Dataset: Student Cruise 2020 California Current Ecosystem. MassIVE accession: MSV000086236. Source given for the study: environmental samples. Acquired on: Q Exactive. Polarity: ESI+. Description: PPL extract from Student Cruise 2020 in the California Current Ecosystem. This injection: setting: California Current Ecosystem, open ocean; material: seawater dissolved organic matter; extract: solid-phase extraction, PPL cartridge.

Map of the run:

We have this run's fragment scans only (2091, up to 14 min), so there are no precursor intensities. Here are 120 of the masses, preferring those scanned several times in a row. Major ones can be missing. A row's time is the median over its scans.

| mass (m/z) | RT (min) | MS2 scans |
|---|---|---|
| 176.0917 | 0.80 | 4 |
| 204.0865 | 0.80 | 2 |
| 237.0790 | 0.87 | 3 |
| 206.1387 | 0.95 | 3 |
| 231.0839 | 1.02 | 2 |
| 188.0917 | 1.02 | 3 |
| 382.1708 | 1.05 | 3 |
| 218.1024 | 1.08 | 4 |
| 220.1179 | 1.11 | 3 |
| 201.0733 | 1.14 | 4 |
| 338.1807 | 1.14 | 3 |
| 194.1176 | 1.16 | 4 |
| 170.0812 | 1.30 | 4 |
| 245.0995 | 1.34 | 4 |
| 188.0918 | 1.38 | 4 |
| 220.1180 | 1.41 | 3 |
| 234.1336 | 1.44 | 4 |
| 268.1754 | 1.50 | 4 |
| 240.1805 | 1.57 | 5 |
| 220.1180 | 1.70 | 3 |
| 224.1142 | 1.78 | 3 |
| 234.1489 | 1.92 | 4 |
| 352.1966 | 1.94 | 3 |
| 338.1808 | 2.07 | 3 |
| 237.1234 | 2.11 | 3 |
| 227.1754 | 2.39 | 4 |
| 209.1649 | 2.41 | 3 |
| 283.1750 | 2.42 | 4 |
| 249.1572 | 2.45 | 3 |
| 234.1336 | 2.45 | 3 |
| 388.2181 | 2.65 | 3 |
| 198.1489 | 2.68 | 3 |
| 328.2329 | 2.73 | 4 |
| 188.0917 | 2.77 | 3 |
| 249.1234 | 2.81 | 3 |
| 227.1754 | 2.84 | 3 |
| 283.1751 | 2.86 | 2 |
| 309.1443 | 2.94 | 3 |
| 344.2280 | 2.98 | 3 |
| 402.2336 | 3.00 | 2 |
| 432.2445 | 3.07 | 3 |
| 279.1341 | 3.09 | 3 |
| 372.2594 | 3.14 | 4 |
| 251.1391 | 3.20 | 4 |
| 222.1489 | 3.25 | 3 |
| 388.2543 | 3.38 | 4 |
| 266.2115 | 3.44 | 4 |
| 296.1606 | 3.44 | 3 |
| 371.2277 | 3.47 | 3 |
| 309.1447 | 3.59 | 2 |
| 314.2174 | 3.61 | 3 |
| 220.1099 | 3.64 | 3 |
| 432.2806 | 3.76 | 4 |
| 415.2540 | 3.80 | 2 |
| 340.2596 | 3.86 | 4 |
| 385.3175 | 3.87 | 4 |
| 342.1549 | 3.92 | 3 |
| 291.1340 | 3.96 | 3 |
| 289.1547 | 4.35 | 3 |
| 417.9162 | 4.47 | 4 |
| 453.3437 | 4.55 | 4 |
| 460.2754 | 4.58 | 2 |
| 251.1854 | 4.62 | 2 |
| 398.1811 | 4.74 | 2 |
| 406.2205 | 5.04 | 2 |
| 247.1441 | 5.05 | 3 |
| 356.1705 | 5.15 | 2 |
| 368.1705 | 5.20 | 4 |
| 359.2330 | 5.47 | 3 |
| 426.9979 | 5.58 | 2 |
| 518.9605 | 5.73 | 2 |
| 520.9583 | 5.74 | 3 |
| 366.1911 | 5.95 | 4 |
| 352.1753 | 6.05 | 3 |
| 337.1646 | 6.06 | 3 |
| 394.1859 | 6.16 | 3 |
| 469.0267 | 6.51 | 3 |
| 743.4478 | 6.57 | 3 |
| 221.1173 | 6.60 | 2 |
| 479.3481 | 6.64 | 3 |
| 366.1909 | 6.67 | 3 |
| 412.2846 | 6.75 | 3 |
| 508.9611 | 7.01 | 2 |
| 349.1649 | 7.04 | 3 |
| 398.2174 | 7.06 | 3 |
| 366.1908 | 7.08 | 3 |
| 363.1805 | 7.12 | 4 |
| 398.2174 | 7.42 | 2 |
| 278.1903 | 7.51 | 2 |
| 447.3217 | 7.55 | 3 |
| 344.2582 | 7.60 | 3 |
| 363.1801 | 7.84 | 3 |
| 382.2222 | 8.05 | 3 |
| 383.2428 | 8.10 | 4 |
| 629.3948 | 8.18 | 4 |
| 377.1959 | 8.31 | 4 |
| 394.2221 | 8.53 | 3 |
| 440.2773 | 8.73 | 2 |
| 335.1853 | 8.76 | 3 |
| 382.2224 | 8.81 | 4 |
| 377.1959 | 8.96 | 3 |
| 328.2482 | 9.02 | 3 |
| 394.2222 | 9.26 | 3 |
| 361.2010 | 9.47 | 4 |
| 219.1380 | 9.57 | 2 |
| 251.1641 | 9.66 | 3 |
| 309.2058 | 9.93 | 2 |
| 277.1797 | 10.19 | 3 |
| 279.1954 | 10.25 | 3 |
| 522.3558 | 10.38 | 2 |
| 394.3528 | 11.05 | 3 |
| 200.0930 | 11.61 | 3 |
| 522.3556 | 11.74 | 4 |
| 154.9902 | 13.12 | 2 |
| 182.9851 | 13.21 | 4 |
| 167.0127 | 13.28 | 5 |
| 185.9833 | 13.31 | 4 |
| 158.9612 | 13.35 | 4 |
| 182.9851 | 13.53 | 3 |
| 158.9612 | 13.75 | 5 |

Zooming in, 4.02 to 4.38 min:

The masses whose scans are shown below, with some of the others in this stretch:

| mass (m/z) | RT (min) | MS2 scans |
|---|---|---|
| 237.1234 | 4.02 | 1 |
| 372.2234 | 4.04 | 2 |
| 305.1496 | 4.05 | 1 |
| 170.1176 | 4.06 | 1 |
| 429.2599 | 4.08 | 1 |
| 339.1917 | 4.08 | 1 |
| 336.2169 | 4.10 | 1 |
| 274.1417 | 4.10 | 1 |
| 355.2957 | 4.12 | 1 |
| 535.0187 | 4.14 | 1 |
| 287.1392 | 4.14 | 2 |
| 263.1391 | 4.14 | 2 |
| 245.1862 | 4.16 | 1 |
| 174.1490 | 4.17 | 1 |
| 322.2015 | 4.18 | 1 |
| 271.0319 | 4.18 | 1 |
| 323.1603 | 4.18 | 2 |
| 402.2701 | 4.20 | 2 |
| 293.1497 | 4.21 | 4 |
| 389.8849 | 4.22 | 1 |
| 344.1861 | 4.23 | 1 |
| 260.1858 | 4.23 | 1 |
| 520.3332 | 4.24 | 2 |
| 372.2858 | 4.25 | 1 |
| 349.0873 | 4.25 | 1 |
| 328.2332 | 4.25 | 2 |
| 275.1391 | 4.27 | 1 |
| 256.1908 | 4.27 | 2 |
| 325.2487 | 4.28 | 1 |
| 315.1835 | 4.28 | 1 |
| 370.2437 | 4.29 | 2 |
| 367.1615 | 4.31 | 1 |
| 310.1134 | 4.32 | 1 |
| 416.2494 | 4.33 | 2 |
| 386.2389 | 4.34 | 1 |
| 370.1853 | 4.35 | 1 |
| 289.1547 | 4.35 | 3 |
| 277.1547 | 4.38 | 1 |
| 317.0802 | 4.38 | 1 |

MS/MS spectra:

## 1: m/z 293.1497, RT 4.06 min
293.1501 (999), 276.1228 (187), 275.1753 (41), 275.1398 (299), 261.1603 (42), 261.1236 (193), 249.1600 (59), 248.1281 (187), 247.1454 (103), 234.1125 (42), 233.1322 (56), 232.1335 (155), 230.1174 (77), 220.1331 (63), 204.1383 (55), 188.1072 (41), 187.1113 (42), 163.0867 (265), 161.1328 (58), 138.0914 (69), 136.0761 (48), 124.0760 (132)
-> Ion formula C15H21N2O4+; adduct and structure open.
Peak assignments: 293.1501 = C15H21N2O4+ (precursor); 275.1398 = C15H19N2O3+; 261.1236 = C14H17N2O3+; 249.1600 = C14H21N2O2+; 248.1281 = C14H18NO3+; 247.1454 = C14H19N2O2+; 234.1125 = C13H16NO3+; 232.1335 = C14H18NO2+; 230.1174 = C14H16NO2+; 220.1331 = C13H18NO2+; 204.1383 = C13H18NO+; 188.1072 = C12H14NO+; 163.0867 = C9H11N2O+; 161.1328 = C12H17+; 138.0914 = C8H12NO+; 136.0761 = C8H10NO+; 124.0760 = C7H10NO+

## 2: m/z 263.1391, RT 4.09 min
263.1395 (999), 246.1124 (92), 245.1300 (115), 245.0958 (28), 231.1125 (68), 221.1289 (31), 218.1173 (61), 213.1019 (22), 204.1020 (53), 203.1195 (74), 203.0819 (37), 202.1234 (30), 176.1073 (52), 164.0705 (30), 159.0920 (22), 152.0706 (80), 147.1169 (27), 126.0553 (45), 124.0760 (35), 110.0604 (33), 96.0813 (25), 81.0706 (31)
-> Ion formula C14H19N2O3+; adduct and structure open.
Peak assignments: 263.1395 = C14H19N2O3+ (precursor); 246.1124 = C14H16NO3+; 245.1300 = C14H17N2O2+; 221.1289 = C12H17N2O2+; 218.1173 = C13H16NO2+; 204.1020 = C12H14NO2+; 203.1195 = C12H15N2O+; 203.0819 = C11H11N2O2+; 202.1234 = C13H16NO+; 176.1073 = C11H14NO+; 164.0705 = C9H10NO2+; 159.0920 = C10H11N2+; 152.0706 = C8H10NO2+; 147.1169 = C11H15+; 126.0553 = C6H8NO2+; 124.0760 = C7H10NO+; 110.0604 = C6H8NO+; 96.0813 = C6H10N+; 81.0706 = C6H9+

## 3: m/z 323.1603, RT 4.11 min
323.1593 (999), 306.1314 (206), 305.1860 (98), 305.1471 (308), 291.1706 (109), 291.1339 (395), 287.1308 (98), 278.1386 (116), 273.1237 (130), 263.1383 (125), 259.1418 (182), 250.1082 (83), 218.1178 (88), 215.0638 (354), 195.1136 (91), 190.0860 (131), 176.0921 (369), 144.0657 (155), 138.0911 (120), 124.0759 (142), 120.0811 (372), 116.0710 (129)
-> Ion C16H23N2O5+, likely [M+H]+ of C16H22N2O5; structure open.
Peak assignments: 323.1593 = C16H23N2O5+ (precursor); 291.1339 = C15H19N2O4+; 278.1386 = C15H20NO4+; 273.1237 = C15H17N2O3+; 250.1082 = C13H16NO4+; 218.1178 = C13H16NO2+; 195.1136 = C10H15N2O2+; 190.0860 = C11H12NO2+; 176.0921 = C7H14NO4+; 144.0657 = C6H10NO3+; 138.0911 = C8H12NO+; 124.0759 = C7H10NO+; 120.0811 = C8H10N+; 116.0710 = C5H10NO2+

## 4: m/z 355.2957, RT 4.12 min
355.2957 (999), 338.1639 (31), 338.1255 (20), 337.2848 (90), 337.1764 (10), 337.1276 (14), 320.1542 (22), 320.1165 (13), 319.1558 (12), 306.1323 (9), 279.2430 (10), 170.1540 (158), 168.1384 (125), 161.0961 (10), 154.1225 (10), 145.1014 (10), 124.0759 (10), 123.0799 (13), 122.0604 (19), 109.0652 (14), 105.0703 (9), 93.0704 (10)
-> Ion formula C20H39N2O3+; adduct and structure open.
Peak assignments: 355.2957 = C20H39N2O3+ (precursor); 337.2848 = C20H37N2O2+; 279.2430 = C17H31N2O+; 170.1540 = C10H20NO+; 168.1384 = C10H18NO+; 161.0961 = C11H13O+; 154.1225 = C9H16NO+; 145.1014 = C11H13+; 124.0759 = C7H10NO+; 123.0799 = C8H11O+; 122.0604 = C7H8NO+; 109.0652 = C7H9O+; 105.0703 = C8H9+; 93.0704 = C7H9+

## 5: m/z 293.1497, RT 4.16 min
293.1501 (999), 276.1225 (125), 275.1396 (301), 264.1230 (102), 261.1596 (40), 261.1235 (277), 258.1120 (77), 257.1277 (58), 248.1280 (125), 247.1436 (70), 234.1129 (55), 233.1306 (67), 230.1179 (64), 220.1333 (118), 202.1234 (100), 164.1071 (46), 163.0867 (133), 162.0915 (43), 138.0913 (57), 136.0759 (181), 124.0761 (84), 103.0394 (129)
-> Ion formula C15H21N2O4+; adduct and structure open.
Peak assignments: 293.1501 = C15H21N2O4+ (precursor); 275.1396 = C15H19N2O3+; 264.1230 = C14H18NO4+; 261.1235 = C14H17N2O3+; 248.1280 = C14H18NO3+; 234.1129 = C13H16NO3+; 230.1179 = C14H16NO2+; 220.1333 = C13H18NO2+; 202.1234 = C13H16NO+; 164.1071 = C10H14NO+; 163.0867 = C9H11N2O+; 162.0915 = C10H12NO+; 138.0913 = C8H12NO+; 136.0759 = C8H10NO+; 124.0761 = C7H10NO+; 103.0394 = C4H7O3+
Structure candidates for C15H20N2O4 [M+H]+, most likely first: Epiderstatin, CC1CC(C)C(O)=NC1=CC(=O)CC1CC(=O)N=C(O)C1, p=0.19; CC1(C)CC(=O)C(C(=N)CC2CC(=O)NC(=O)C2)=C(O)C1, p=0.10; Bripiodionen, CC(C)C1OC(=C2C(=O)C(CC(N)=O)N=C2O)C=CC1C, p=0.09; CC1CC(C)C(O)=C(C(=N)CC2CC(=O)NC(=O)C2)C1=O, p=0.06; Fusarochromanone, CC1(C)CC(=O)c2c(ccc(C(=O)CC(N)CO)c2N)O1, p=0.04; not listed, p=0.52

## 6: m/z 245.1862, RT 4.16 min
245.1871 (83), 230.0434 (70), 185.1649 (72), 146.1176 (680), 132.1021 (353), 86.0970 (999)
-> Ion C12H25N2O3+, likely [M+H]+ of C12H24N2O3; structure open. Class: Carboxylic acids and derivatives.
Peak assignments: 245.1871 = C12H25N2O3+ (precursor); 185.1649 = C10H21N2O+; 146.1176 = C7H16NO2+; 132.1021 = C6H14NO2+; 86.0970 = C5H12N+
Structure candidates for C12H24N2O3 [M+H]+, most likely first: COC(=O)C(CC(C)C)NC(=O)C(N)C(C)C, p=0.12; not listed, p=0.88

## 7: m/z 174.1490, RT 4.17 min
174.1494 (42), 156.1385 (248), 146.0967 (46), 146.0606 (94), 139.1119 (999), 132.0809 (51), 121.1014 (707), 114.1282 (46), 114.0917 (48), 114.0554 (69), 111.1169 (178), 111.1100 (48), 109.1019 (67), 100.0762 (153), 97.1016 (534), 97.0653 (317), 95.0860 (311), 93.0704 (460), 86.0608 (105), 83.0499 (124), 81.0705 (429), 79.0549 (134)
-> Ion formula C9H20NO2+; adduct and structure open.
Peak assignments: 174.1494 = C9H20NO2+ (precursor); 156.1385 = C9H18NO+; 139.1119 = C9H15O+; 121.1014 = C9H13+; 114.1282 = C7H16N+; 114.0917 = C6H12NO+; 111.1169 = C8H15+; 109.1019 = C8H13+; 100.0762 = C5H10NO+; 97.1016 = C7H13+; 97.0653 = C6H9O+; 95.0860 = C7H11+; 93.0704 = C7H9+; 86.0608 = C4H8NO+; 83.0499 = C5H7O+; 81.0705 = C6H9+; 79.0549 = C6H7+

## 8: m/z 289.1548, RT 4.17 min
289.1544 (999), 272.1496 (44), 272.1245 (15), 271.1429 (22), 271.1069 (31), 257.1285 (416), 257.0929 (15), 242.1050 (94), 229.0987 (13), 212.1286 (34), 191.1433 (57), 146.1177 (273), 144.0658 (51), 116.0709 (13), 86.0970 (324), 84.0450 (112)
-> Ion C16H21N2O3+, likely [M+H]+ of C16H20N2O3; structure open.
Peak assignments: 289.1544 = C16H21N2O3+ (precursor); 257.1285 = C15H17N2O2+; 242.1050 = C14H14N2O2+•; 212.1286 = C11H18NO3+; 191.1433 = C13H19O+; 146.1177 = C7H16NO2+; 144.0658 = C6H10NO3+; 86.0970 = C5H12N+; 84.0450 = C4H6NO+

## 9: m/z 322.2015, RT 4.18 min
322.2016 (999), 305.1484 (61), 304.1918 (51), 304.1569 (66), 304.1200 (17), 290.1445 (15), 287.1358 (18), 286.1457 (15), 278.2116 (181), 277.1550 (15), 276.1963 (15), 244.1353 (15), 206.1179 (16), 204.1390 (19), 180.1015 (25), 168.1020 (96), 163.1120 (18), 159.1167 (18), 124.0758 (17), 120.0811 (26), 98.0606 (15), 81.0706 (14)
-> Ion formula C18H28NO4+; adduct and structure open.
Peak assignments: 322.2016 = C18H28NO4+ (precursor); 304.1918 = C18H26NO3+; 278.2116 = C17H28NO2+; 276.1963 = C17H26NO2+; 206.1179 = C12H16NO2+; 204.1390 = C13H18NO+; 180.1015 = C10H14NO2+; 168.1020 = C9H14NO2+; 163.1120 = C11H15O+; 159.1167 = C12H15+; 124.0758 = C7H10NO+; 120.0811 = C8H10N+; 98.0606 = C5H8NO+; 81.0706 = C6H9+

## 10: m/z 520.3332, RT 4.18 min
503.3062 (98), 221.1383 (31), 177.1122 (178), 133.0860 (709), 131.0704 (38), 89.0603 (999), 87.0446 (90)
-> Neutral formula C22H46O12 ([M+NH4]+); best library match undecaethylene glycol, SMILES O(CCOCCOCCO)CCOCCOCCOCCOCCOCCOCCOCCO.
Peak assignments: 503.3062 = C22H47O12+; 221.1383 = C10H21O5+ from *CCOCCOCCOCCOCCO; 177.1122 = C8H17O4+ from *CCOCCOCCOCCO; 131.0704 = C6H11O3+; 89.0603 = C4H9O2+ from *CCOCCO; 87.0446 = C4H7O2+

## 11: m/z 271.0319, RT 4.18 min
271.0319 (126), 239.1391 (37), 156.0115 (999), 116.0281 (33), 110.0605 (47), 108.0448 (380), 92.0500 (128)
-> Level 2: sulfamethizole | C9H10N4O2S2 | [M+H]+ | Cc1nnc(NS(=O)(=O)c2ccc(N)cc2)s1.
Peak assignments: 271.0319 = C9H11N4O2S2+ (precursor); 156.0115 = C6H6NO2S+ from *S(=O)(=O)c1ccc(N)cc1; 116.0281 = C3H6N3S+; 110.0605 = C6H8NO+; 108.0448 = C6H6NO+; 92.0500 = C6H6N+ from *c1ccc(N)cc1

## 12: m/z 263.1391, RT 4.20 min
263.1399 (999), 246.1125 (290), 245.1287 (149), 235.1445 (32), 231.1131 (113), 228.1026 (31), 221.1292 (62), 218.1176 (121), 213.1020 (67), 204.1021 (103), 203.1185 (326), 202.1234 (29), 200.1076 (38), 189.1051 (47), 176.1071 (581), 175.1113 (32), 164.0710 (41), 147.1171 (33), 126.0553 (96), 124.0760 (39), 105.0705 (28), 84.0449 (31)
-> Ion formula C14H19N2O3+; adduct and structure open.
Peak assignments: 263.1399 = C14H19N2O3+ (precursor); 246.1125 = C14H16NO3+; 245.1287 = C14H17N2O2+; 235.1445 = C13H19N2O2+; 231.1131 = C13H15N2O2+; 228.1026 = C14H14NO2+; 221.1292 = C12H17N2O2+; 218.1176 = C13H16NO2+; 213.1020 = C13H13N2O+; 204.1021 = C12H14NO2+; 203.1185 = C12H15N2O+; 202.1234 = C13H16NO+; 200.1076 = C13H14NO+; 176.1071 = C11H14NO+; 164.0710 = C9H10NO2+; 147.1171 = C11H15+; 126.0553 = C6H8NO2+; 124.0760 = C7H10NO+; 105.0705 = C8H9+; 84.0449 = C4H6NO+

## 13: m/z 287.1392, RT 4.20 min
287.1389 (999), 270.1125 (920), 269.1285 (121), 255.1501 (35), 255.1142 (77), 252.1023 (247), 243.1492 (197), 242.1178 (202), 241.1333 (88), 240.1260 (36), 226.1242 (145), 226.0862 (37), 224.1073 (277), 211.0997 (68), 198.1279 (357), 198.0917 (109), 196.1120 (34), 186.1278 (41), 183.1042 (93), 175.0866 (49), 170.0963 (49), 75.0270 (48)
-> Ion C16H19N2O3+, likely [M+H]+ of C16H18N2O3; structure open.
Peak assignments: 287.1389 = C16H19N2O3+ (precursor); 270.1125 = C16H16NO3+; 269.1285 = C16H17N2O2+; 255.1142 = C15H15N2O2+; 252.1023 = C16H14NO2+; 243.1492 = C15H19N2O+; 242.1178 = C15H16NO2+; 226.1242 = C15H16NO+; 226.0862 = C14H12NO2+; 224.1073 = C15H14NO+; 198.1279 = C14H16N+; 198.0917 = C13H12NO+; 186.1278 = C13H16N+; 183.1042 = C13H13N+•; 175.0866 = C10H11N2O+; 170.0963 = C12H12N+

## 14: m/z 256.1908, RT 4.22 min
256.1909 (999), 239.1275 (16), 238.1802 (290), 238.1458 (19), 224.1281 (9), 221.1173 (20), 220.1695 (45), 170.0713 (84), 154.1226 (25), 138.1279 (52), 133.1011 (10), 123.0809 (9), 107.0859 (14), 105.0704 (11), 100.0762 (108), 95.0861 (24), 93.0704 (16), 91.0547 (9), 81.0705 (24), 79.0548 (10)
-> Ion C14H26NO3+, likely [M+H]+ of C14H25NO3; structure open.
Peak assignments: 256.1909 = C14H26NO3+ (precursor); 238.1802 = C14H24NO2+; 220.1695 = C14H22NO+; 154.1226 = C9H16NO+; 138.1279 = C9H16N+; 107.0859 = C8H11+; 100.0762 = C5H10NO+; 95.0861 = C7H11+; 93.0704 = C7H9+; 81.0705 = C6H9+

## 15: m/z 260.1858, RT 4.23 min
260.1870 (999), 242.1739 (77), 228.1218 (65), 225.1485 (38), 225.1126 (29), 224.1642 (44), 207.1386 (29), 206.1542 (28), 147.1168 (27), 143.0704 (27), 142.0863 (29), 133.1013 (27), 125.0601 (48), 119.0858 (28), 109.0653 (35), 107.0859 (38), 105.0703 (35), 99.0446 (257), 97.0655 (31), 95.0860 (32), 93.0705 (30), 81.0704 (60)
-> Ion formula C13H26NO4+; adduct and structure open.
Peak assignments: 260.1870 = C13H26NO4+ (precursor); 225.1485 = C13H21O3+; 207.1386 = C13H19O2+; 206.1542 = C13H20NO+; 147.1168 = C11H15+; 143.0704 = C7H11O3+; 125.0601 = C7H9O2+; 119.0858 = C9H11+; 109.0653 = C7H9O+; 107.0859 = C8H11+; 105.0703 = C8H9+; 99.0446 = C5H7O2+; 97.0655 = C6H9O+; 95.0860 = C7H11+; 93.0705 = C7H9+; 81.0704 = C6H9+

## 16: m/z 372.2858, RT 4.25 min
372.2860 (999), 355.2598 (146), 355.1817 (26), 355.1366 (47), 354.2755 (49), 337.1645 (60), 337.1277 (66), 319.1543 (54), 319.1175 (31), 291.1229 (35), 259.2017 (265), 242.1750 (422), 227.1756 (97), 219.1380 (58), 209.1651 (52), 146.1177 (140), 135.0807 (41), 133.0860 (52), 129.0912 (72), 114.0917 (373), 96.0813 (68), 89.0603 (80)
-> Ion C19H38N3O4+, likely [M+H]+ of C19H37N3O4; structure open.
Peak assignments: 372.2860 = C19H38N3O4+ (precursor); 355.2598 = C19H35N2O4+; 354.2755 = C19H36N3O3+; 259.2017 = C13H27N2O3+; 242.1750 = C13H24NO3+; 227.1756 = C12H23N2O2+; 209.1651 = C12H21N2O+; 146.1177 = C7H16NO2+; 135.0807 = C9H11O+; 129.0912 = C7H13O2+; 114.0917 = C6H12NO+; 96.0813 = C6H10N+
Structure candidates for C19H37N3O4 [M+H]+, most likely first: COC(=O)CCCCCNC(=O)CCCCCNC(=O)CCCCCN (in silico), p=0.16; not listed, p=0.84

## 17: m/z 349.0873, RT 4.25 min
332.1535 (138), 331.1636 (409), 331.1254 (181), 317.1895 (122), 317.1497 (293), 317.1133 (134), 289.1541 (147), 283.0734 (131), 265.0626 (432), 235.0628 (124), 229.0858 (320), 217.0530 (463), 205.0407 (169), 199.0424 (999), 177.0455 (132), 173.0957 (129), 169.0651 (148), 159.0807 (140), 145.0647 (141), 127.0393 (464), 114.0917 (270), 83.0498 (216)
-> Probably not a sample metabolite as such: calcium adduct ion, CaC12H23NO6S+.

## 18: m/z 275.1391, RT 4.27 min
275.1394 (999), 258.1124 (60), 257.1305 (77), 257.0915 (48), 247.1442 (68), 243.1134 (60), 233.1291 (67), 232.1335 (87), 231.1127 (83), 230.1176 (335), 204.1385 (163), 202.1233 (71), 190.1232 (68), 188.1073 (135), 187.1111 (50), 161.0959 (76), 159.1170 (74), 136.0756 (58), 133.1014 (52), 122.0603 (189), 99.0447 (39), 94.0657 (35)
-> Ion formula C15H19N2O3+; adduct and structure open.
Peak assignments: 275.1394 = C15H19N2O3+ (precursor); 258.1124 = C15H16NO3+; 247.1442 = C14H19N2O2+; 243.1134 = C14H15N2O2+; 233.1291 = C13H17N2O2+; 232.1335 = C14H18NO2+; 231.1127 = C13H15N2O2+; 230.1176 = C14H16NO2+; 204.1385 = C13H18NO+; 202.1233 = C13H16NO+; 190.1232 = C12H16NO+; 188.1073 = C12H14NO+; 161.0959 = C11H13O+; 159.1170 = C12H15+; 136.0756 = C8H10NO+; 122.0603 = C7H8NO+; 99.0447 = C5H7O2+; 94.0657 = C6H8N+

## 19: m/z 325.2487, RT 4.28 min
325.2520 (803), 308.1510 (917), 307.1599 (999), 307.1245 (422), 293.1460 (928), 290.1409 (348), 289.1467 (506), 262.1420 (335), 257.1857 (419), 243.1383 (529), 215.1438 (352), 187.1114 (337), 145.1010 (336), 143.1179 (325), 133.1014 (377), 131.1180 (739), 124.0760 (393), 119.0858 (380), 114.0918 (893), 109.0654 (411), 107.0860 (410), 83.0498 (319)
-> Ion formula C18H33N2O3+; adduct and structure open. A better scan would help confirm this.
Peak assignments: 325.2520 = C18H33N2O3+ (precursor); 215.1438 = C15H19O+; 145.1010 = C11H13+; 143.1179 = C7H15N2O+; 131.1180 = C6H15N2O+; 124.0760 = C7H10NO+; 119.0858 = C9H11+; 114.0918 = C6H12NO+; 109.0654 = C7H9O+; 107.0860 = C8H11+; 83.0498 = C5H7O+

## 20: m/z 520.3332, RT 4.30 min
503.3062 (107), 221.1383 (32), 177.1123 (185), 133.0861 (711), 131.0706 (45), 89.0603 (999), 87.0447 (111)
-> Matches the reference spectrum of undecaethylene glycol. Formula C22H46O12, ion [M+NH4]+, structure OCCOCCOCCOCCOCCOCCOCCOCCOCCOCCOCCO. A positional isomer or stereoisomer could give the same spectrum.
Peak assignments: 503.3062 = C22H47O12+; 221.1383 = C10H21O5+ from *CCOCCOCCOCCOCCO; 177.1123 = C8H17O4+ from *CCOCCOCCOCCO; 131.0706 = C6H11O3+; 89.0603 = C4H9O2+ from *CCOCCO; 87.0447 = C4H7O2+

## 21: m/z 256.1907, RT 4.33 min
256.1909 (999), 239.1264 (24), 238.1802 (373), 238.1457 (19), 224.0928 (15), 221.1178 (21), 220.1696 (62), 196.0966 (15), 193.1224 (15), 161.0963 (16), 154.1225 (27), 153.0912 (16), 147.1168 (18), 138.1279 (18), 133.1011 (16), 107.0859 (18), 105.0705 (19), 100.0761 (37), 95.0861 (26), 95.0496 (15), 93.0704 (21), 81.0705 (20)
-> Ion formula C14H26NO3+; adduct and structure open.
Peak assignments: 256.1909 = C14H26NO3+ (precursor); 238.1802 = C14H24NO2+; 220.1696 = C14H22NO+; 161.0963 = C11H13O+; 154.1225 = C9H16NO+; 153.0912 = C9H13O2+; 147.1168 = C11H15+; 138.1279 = C9H16N+; 107.0859 = C8H11+; 105.0705 = C8H9+; 100.0761 = C5H10NO+; 95.0861 = C7H11+; 93.0704 = C7H9+; 81.0705 = C6H9+

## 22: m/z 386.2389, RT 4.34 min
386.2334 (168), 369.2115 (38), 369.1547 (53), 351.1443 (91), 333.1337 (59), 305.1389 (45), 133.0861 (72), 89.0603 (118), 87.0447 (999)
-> Ion C16H36NO9+, likely [M+NH4]+ of C16H32O9; structure open.
Peak assignments: 89.0603 = C4H9O2+; 87.0447 = C4H7O2+

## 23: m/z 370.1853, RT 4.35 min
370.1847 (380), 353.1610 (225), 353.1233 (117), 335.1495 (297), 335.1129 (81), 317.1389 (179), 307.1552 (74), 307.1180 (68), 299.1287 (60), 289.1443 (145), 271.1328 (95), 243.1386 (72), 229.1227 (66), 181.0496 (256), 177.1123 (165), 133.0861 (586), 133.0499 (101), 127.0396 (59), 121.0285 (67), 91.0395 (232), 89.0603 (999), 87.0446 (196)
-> Ion formula C18H28NO7+; adduct and structure open.
Peak assignments: 370.1847 = C18H28NO7+ (precursor); 353.1610 = C18H25O7+; 335.1495 = C18H23O6+; 317.1389 = C18H21O5+; 307.1552 = C17H23O5+; 307.1180 = C16H19O6+; 299.1287 = C18H19O4+; 289.1443 = C17H21O4+; 271.1328 = C17H19O3+; 243.1386 = C16H19O2+; 229.1227 = C15H17O2+; 181.0496 = C9H9O4+; 177.1123 = C8H17O4+; 133.0499 = C5H9O4+; 127.0396 = C6H7O3+; 121.0285 = C7H5O2+; 91.0395 = C3H7O3+; 89.0603 = C4H9O2+; 87.0446 = C4H7O2+

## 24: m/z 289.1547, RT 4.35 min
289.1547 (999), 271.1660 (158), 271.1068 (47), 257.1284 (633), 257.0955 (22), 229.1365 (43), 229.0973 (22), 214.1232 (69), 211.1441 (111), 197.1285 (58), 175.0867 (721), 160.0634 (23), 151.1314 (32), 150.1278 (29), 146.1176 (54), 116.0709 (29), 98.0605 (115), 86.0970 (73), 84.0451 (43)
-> Ion C16H21N2O3+, likely [M+H]+ of C16H20N2O3; structure open.
Peak assignments: 289.1547 = C16H21N2O3+ (precursor); 257.1284 = C15H17N2O2+; 214.1232 = C14H16NO+; 197.1285 = C10H17N2O2+; 175.0867 = C10H11N2O+; 150.1278 = C10H16N+; 146.1176 = C7H16NO2+; 116.0709 = C5H10NO2+; 98.0605 = C5H8NO+; 86.0970 = C5H12N+; 84.0451 = C4H6NO+

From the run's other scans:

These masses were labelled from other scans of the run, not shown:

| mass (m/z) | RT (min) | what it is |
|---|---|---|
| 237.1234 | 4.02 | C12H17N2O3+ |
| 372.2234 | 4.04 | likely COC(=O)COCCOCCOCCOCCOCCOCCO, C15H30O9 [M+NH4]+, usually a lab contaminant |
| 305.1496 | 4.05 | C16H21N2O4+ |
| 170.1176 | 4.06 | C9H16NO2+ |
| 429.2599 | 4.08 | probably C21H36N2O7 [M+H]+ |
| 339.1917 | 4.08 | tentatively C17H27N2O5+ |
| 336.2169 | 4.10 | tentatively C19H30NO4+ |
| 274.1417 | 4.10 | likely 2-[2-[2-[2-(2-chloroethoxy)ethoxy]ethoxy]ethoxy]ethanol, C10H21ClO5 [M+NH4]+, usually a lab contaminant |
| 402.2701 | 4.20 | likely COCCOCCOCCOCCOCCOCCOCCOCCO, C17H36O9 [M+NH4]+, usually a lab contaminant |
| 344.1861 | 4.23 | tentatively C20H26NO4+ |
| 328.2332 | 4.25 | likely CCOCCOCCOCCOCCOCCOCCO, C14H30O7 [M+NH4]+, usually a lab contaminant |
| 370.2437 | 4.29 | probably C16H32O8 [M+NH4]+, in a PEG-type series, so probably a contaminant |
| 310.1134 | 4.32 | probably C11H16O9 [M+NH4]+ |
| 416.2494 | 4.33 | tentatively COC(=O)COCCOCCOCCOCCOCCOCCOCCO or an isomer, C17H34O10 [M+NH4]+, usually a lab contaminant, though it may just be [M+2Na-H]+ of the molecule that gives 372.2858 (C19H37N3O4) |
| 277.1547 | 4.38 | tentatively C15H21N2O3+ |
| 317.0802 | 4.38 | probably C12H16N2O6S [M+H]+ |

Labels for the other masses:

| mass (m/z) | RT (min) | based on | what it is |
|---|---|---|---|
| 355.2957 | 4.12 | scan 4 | C20H39N2O3+ |
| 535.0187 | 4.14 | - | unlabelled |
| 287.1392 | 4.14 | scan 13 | probably C16H18N2O3 [M+H]+ |
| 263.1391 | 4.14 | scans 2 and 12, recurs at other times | C14H19N2O3+ (perhaps background, or a peak's tail) |
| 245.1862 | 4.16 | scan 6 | probably C12H24N2O3 [M+H]+ |
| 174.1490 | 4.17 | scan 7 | C9H20NO2+ |
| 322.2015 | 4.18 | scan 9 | C18H28NO4+ |
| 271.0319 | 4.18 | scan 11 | putatively sulfamethizole, C9H10N4O2S2 [M+H]+, often an added standard |
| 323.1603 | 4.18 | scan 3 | probably C16H22N2O5 [M+H]+ |
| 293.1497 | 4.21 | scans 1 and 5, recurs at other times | C15H21N2O4+ (perhaps background, or a peak's tail) |
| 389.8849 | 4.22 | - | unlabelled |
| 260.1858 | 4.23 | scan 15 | C13H26NO4+ |
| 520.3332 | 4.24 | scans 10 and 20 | putatively undecaethylene glycol, C22H46O12 [M+NH4]+, usually a lab contaminant |
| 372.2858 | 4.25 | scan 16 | probably C19H37N3O4 [M+H]+ |
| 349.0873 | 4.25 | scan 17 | probably a calcium adduct ion |
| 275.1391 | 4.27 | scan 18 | C15H19N2O3+ |
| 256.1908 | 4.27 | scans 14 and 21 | probably C14H25NO3 [M+H]+ |
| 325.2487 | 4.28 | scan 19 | probably C18H33N2O3+ |
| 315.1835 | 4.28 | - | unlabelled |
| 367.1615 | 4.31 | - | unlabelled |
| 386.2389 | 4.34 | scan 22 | probably C16H32O9 [M+NH4]+ |
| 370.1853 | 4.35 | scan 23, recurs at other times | C18H28NO7+ (perhaps background, or a peak's tail) |
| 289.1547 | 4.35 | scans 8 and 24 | probably C16H20N2O3 [M+H]+ |